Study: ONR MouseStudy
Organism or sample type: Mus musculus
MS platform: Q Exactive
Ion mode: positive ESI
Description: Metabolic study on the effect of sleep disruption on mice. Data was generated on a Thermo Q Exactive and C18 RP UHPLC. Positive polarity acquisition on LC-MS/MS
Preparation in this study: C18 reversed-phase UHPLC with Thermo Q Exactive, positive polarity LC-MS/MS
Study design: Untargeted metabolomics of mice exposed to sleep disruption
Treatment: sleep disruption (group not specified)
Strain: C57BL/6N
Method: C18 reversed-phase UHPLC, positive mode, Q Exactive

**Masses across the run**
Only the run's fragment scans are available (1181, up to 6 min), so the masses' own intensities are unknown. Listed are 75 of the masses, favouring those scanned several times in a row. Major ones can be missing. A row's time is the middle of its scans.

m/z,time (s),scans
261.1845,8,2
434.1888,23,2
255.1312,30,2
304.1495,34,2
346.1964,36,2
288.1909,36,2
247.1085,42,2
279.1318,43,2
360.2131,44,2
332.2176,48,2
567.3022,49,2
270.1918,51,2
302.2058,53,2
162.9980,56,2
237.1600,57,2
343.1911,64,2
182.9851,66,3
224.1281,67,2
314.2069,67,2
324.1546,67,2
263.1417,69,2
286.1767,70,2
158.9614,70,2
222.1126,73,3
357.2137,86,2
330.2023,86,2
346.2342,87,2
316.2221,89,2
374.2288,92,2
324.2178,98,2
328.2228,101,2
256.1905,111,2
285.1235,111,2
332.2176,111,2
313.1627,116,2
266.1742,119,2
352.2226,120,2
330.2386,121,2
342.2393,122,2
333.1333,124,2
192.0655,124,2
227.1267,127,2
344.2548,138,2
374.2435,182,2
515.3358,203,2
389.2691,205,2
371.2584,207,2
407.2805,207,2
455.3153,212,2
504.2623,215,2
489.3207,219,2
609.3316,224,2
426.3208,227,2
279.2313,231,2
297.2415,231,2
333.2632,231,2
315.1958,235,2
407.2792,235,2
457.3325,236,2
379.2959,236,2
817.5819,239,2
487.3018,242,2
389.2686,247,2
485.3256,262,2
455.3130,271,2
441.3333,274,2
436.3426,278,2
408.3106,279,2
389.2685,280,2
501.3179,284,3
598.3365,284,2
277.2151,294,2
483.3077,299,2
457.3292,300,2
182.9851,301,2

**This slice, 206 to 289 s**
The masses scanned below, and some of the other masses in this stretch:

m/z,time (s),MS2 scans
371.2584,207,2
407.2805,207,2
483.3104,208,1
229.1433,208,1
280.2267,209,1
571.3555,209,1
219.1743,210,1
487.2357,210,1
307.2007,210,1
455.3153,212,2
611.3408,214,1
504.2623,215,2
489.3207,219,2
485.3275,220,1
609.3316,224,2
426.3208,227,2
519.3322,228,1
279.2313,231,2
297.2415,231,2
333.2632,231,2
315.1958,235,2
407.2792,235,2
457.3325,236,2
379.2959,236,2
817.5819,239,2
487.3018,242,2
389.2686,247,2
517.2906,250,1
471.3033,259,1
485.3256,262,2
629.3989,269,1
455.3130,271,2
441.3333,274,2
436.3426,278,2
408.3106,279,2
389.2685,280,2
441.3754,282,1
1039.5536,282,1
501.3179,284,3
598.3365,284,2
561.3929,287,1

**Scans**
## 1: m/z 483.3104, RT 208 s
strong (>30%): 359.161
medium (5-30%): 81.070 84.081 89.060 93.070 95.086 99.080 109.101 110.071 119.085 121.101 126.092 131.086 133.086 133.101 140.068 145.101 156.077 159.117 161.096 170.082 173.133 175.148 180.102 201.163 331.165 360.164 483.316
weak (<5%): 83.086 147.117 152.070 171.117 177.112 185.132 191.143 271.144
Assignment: Ion formula probably C30H43O5+. A better scan would help confirm this. Much of the strong signal is not assigned to this ion.

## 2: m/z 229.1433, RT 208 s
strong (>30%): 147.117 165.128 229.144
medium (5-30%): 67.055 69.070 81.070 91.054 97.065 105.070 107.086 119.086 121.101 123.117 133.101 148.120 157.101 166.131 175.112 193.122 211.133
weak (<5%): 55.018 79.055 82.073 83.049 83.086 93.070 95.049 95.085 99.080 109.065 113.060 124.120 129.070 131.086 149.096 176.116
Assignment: Probably FA 12:2;O2, C12H20O4, as [M+H]+. (p = 0.77).
Assigned peaks: m/z 67.055 C5H7+; m/z 69.070 C5H9+; m/z 81.070 C6H9+; m/z 91.054 C7H7+; m/z 93.070 C7H9+; m/z 97.065 C6H9O+; m/z 105.070 C8H9+; m/z 107.086 C8H11+; m/z 109.065 C7H9O+; m/z 119.086 C9H11+; m/z 121.101 C9H13+; m/z 123.117 C9H15+; m/z 133.101 C10H13+; m/z 147.117 C11H15+; m/z 157.101 C12H13+; m/z 165.128 C11H17O+ (CH2O2 + H2O lost); m/z 175.112 C12H15O+ (3 H2O lost); m/z 193.122 C12H17O2+ (2 H2O lost); m/z 211.133 C12H19O3+ (H2O lost); m/z 229.144 C12H21O4+ precursor

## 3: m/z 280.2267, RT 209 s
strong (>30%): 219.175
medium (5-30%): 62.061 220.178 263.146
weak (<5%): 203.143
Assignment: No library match. Ranked ion formulas (unconfirmed): C17H30NO2+, score 0.33.

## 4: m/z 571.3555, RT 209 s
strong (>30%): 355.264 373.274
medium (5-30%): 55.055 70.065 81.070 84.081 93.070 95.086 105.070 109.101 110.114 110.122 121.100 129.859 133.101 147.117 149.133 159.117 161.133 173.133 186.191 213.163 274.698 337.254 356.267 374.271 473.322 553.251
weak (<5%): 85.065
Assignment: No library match. No formula scored well. Small ions: 173.133 C13H17+, 161.133 C12H17+, 159.117 C12H15+, 149.133 C11H17+, 147.117 C11H15+, 133.101 C10H13+, 121.100 C9H13+, 109.101 C8H13+, 105.070 C8H9+, 95.086 C7H11+, 93.070 C7H9+, 84.081 C5H10N+, 81.070 C6H9+, 70.065 C4H8N+, 55.055 C4H7+.

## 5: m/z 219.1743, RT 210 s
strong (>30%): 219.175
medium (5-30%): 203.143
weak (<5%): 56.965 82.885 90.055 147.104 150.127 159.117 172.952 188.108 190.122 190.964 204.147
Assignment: Ion formula probably C15H23O+. (p = 0.81).
Assigned peaks: m/z 159.117 C12H15+ (C3H8O lost); m/z 203.143 C14H19O+ (CH4 lost); m/z 219.175 C15H23O+ precursor
Structure candidates for C15H22O [M+H]+, most likely first: C=C(C)C1C2CC(C)(C2=O)C2CCC(C)C12 (10%); 2,2,3,4,5,6,7-heptamethyl-4H-1-benzofuran, CC1=C2OC(C)(C)C(C)=C2C(C)C(C)=C1C (5%); something else (85%)

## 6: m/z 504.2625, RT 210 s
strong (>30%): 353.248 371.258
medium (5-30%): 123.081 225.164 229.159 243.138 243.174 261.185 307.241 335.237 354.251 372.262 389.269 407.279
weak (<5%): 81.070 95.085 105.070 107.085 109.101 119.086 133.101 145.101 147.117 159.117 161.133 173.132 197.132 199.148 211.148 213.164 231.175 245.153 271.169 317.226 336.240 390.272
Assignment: Composition C24H42NO8S+; not identified further.

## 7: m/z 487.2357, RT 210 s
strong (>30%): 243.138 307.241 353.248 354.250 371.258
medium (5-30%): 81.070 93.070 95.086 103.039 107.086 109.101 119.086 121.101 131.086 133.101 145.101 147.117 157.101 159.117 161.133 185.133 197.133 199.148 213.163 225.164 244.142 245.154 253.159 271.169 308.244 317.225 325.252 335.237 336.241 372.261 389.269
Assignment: C24H39O8S+; most likely C24H38O8S as [M+H]+. No structure assigned. (p = 0.93).
Assigned peaks: m/z 81.070 C6H9+; m/z 93.070 C7H9+; m/z 95.086 C7H11+; m/z 103.039 C4H7O3+; m/z 107.086 C8H11+; m/z 109.101 C8H13+; m/z 119.086 C9H11+; m/z 121.101 C9H13+; m/z 131.086 C10H11+; m/z 133.101 C10H13+; m/z 145.101 C11H13+; m/z 147.117 C11H15+; m/z 157.101 C12H13+; m/z 159.117 C12H15+; m/z 161.133 C12H17+; m/z 185.133 C14H17+; m/z 197.133 C15H17+; m/z 199.148 C15H19+; m/z 213.163 C16H21+; m/z 225.164 C17H21+; m/z 243.138 C16H19O2+; m/z 245.154 C16H21O2+; m/z 253.159 C18H21O+; m/z 271.169 C18H23O2+; m/z 307.241 C23H31+; m/z 325.252 C23H33O+; m/z 389.269 C24H37O4+ (H2O4S lost)

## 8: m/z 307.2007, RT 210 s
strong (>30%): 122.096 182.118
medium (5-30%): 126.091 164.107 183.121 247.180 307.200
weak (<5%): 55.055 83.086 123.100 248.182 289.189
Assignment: Ion formula probably C17H27N2O3+. (p = 0.51).
Assigned peaks: m/z 83.086 C6H11+; m/z 122.096 C8H12N+; m/z 126.091 C7H12NO+; m/z 164.107 C10H14NO+; m/z 182.118 C10H16NO2+; m/z 247.180 C15H23N2O+ (C2H4O2 lost); m/z 307.200 C17H27N2O3+ precursor

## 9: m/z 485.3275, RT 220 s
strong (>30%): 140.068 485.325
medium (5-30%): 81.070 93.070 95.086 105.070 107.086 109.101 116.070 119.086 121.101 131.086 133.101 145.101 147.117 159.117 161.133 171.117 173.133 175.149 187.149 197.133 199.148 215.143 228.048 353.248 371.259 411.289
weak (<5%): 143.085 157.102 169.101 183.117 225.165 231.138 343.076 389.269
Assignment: Ion formula probably C30H45O5+. A better scan would help confirm this. (p = 0.88).
Assigned peaks: m/z 81.070 C6H9+; m/z 93.070 C7H9+; m/z 95.086 C7H11+; m/z 105.070 C8H9+; m/z 107.086 C8H11+; m/z 109.101 C8H13+; m/z 119.086 C9H11+; m/z 121.101 C9H13+; m/z 131.086 C10H11+; m/z 133.101 C10H13+; m/z 143.085 C11H11+; m/z 145.101 C11H13+; m/z 147.117 C11H15+; m/z 157.102 C12H13+; m/z 159.117 C12H15+; m/z 161.133 C12H17+; m/z 169.101 C13H13+; m/z 171.117 C13H15+; m/z 173.133 C13H17+; m/z 175.149 C13H19+; m/z 183.117 C14H15+; m/z 187.149 C14H19+; m/z 197.133 C15H17+; m/z 199.148 C15H19+; m/z 215.143 C15H19O+; m/z 225.165 C17H21+; m/z 231.138 C15H19O2+; m/z 353.248 C24H33O2+; m/z 371.259 C24H35O3+; m/z 389.269 C24H37O4+ (C6H8O lost); m/z 411.289 C27H39O3+ (C3H6O2 lost); m/z 485.325 C30H45O5+ precursor

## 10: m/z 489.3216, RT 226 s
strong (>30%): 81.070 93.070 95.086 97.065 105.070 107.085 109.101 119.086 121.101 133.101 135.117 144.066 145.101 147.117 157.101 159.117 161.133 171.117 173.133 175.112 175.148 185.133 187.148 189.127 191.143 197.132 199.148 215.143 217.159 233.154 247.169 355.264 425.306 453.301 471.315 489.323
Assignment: Tentatively CC1(C)CCC2(C(=O)O)CCC3=C(CCC4C3(C)CCC3C4(C)CC(O)C(O)C3(C)C(=O)O)C2C1 or a related isomer (C29H44O6, [M+H]+). (p = 0.55).
Assigned peaks: m/z 81.070 C6H9+; m/z 93.070 C7H9+; m/z 95.086 C7H11+; m/z 97.065 C6H9O+; m/z 105.070 C8H9+; m/z 107.085 C8H11+; m/z 109.101 C8H13+; m/z 119.086 C9H11+; m/z 121.101 C9H13+; m/z 133.101 C10H13+; m/z 135.117 C10H15+; m/z 145.101 C11H13+; m/z 147.117 C11H15+; m/z 157.101 C12H13+; m/z 159.117 C12H15+; m/z 161.133 C12H17+; m/z 171.117 C13H15+; m/z 173.133 C13H17+; m/z 175.112 C12H15O+; m/z 175.148 C13H19+; m/z 185.133 C14H17+; m/z 187.148 C14H19+; m/z 189.127 C13H17O+; m/z 191.143 C13H19O+; m/z 197.132 C15H17+; m/z 199.148 C15H19+; m/z 215.143 C15H19O+; m/z 217.159 C15H21O+; m/z 233.154 C15H21O2+; m/z 247.169 C16H23O2+; m/z 355.264 C24H35O2+; m/z 425.306 C28H41O3+ (CH2O2 + H2O lost); m/z 453.301 C29H41O4+ (2 H2O lost); m/z 489.323 C29H45O6+ precursor
Structure candidates for C29H44O6 [M+H]+, most likely first: CC1(C)CCC2(C(=O)O)CCC3=C(CCC4C3(C)CCC3C4(C)CC(O)C(O)C3(C)C(=O)O)C2C1 (36%); something else (64%)

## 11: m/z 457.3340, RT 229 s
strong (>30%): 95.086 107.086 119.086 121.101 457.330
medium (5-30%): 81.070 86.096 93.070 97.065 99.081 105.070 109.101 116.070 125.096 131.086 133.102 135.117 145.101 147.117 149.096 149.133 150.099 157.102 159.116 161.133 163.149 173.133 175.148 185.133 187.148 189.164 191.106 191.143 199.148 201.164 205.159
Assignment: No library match. No formula scored well. Small ions: 173.133 C13H17+, 163.149 C12H19+, 161.133 C12H17+, 159.116 C12H15+, 157.102 C12H13+, 149.133 C11H17+, 149.096 C10H13O+, 147.117 C11H15+, 145.101 C11H13+, 135.117 C10H15+, 133.102 C10H13+, 131.086 C10H11+, 121.101 C9H13+, 119.086 C9H11+, 116.070 C5H10NO2+, 109.101 C8H13+, 107.086 C8H11+, 105.070 C8H9+, 99.081 C6H11O+, 95.086 C7H11+, 93.070 C7H9+, 86.096 C5H12N+, 81.070 C6H9+.

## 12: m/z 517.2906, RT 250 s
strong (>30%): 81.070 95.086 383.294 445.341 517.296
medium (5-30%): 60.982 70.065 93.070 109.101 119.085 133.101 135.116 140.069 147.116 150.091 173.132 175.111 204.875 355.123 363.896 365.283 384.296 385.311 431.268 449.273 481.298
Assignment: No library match. No formula scored well. Small ions: 173.132 C13H17+, 147.116 C11H15+, 135.116 C10H15+, 133.101 C10H13+, 119.085 C9H11+, 109.101 C8H13+, 95.086 C7H11+, 93.070 C7H9+, 81.070 C6H9+, 70.065 C4H8N+.

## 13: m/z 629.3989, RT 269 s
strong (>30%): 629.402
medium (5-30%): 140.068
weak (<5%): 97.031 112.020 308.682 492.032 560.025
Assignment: Ion formula probably C35H58NaO8+. This ion alone may not settle the call.

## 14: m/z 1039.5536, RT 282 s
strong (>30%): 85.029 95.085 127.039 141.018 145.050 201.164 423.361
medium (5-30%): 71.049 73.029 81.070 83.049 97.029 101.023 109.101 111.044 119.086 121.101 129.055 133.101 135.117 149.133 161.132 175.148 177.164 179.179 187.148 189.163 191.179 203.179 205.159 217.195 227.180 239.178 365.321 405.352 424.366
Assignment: Tentatively 3-Rha(1-2)Ara(1-2)GluA-22-DDMP Soyasaponenol B (NMR), CC1=C(O)C(=O)CC(OC2CC(C)(C)CC3C4=CCC5C6(C)CCC(OC7OC(C(=O)O)C(O)C(O)C7OC7OCC(O)C(O)C7OC7OC(C)C(O)C(O)C7O)C(C)(CO)C6CCC5(C)C4(C)CCC23C)O1 or a related isomer (C53H82O20, [M+H]+). This ion alone may not settle the call. (p = 0.54).
Assigned peaks: m/z 71.049 C4H7O+; m/z 73.029 C3H5O2+; m/z 81.070 C6H9+; m/z 83.049 C5H7O+; m/z 85.029 C4H5O2+; m/z 95.085 C7H11+; m/z 97.029 C5H5O2+; m/z 101.023 C4H5O3+; m/z 109.101 C8H13+; m/z 111.044 C6H7O2+; m/z 119.086 C9H11+; m/z 121.101 C9H13+; m/z 127.039 C6H7O3+; m/z 129.055 C6H9O3+; m/z 133.101 C10H13+; m/z 135.117 C10H15+; m/z 141.018 C6H5O4+; m/z 145.050 C6H9O4+; m/z 149.133 C11H17+; m/z 161.132 C12H17+; m/z 175.148 C13H19+; m/z 177.164 C13H21+; m/z 179.179 C13H23+; m/z 187.148 C14H19+; m/z 189.163 C14H21+; m/z 191.179 C14H23+; m/z 201.164 C15H21+; m/z 203.179 C15H23+; m/z 205.159 C14H21O+; m/z 217.195 C16H25+; m/z 227.180 C17H23+; m/z 239.178 C18H23+; m/z 365.321 C27H41+; m/z 405.352 C30H45+; m/z 423.361 C30H47O+

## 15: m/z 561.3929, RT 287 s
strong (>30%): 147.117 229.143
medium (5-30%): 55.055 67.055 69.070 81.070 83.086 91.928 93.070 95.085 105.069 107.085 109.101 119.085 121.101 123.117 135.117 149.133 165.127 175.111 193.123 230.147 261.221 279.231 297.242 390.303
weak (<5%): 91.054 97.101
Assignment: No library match. Ranked ion formulas (unconfirmed): C37H53O4+, score 0.59. Assuming C37H53O4+: assigned ions: 297.242 C18H33O3+, 279.231 C18H31O2+, 261.221 C18H29O+, 229.143 C12H21O4+, 193.123 C12H17O2+, 175.111 C12H15O+, 165.127 C11H17O+, 149.133 C11H17+, 147.117 C11H15+, 135.117 C10H15+, 123.117 C9H15+, 121.101 C9H13+, 119.085 C9H11+, 109.101 C8H13+, 107.085 C8H11+, 105.069 C8H9+, 97.101 C7H13+, 95.085 C7H11+, 93.070 C7H9+, 91.054 C7H7+, 83.086 C6H11+, 81.070 C6H9+, 69.070 C5H9+, 67.055 C5H7+, 55.055 C4H7+.

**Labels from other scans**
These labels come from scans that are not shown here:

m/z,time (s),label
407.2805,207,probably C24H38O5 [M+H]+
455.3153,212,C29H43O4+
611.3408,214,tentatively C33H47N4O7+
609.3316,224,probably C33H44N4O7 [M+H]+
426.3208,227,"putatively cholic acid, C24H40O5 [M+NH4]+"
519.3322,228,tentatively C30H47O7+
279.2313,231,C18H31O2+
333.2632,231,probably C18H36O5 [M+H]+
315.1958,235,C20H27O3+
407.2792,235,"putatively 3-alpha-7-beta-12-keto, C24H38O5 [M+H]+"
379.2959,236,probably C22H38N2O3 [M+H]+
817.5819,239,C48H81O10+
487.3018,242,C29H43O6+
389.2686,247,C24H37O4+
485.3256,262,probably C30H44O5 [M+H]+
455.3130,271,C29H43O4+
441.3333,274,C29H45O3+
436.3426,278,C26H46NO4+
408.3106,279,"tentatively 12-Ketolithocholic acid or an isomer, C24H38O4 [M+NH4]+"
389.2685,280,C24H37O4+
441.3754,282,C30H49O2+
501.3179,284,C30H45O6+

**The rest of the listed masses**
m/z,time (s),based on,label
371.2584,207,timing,probably [M+H-2H2O]+ of the molecule that gives 407.2805 (C24H38O5)
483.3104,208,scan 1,tentatively C30H43O5+ (the spectrum may be mixed)
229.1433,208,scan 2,"likely FA 12:2;O2, C12H20O4 [M+H]+"
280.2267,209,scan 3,unlabelled
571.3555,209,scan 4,unlabelled
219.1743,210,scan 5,tentatively C15H23O+
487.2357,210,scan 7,probably C24H38O8S [M+H]+
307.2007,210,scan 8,tentatively C17H27N2O3+
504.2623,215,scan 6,probably C24H42NO8S+
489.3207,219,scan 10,"tentatively CC1(C)CCC2(C(=O)O)CCC3=C(CCC4C3(C)CCC3C4(C)CC(O)C(O)C3(C)C(=O)O)C2C1 or an isomer, C29H44O6 [M+H]+"
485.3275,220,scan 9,tentatively C30H45O5+
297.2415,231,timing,probably [M+H-2H2O]+ of the molecule that gives 333.2632 (C18H36O5)
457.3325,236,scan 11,unlabelled
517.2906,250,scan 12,unlabelled
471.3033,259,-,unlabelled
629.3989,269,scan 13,tentatively C35H58NaO8+
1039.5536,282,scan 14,"tentatively 3-Rha(1-2)Ara(1-2)GluA-22-DDMP Soyasaponenol B (NMR) or an isomer, C53H82O20 [M+H]+"
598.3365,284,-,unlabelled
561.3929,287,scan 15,unlabelled

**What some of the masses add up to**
- At 207 s, 2 masses probably come from one molecule, C24H38O5: 407.2805 [M+H]+ and 371.2584 [M+H-2H2O]+.
- At 231 s, 2 masses probably come from one molecule, C18H36O5: 333.2632 [M+H]+ and 297.2415 [M+H-2H2O]+.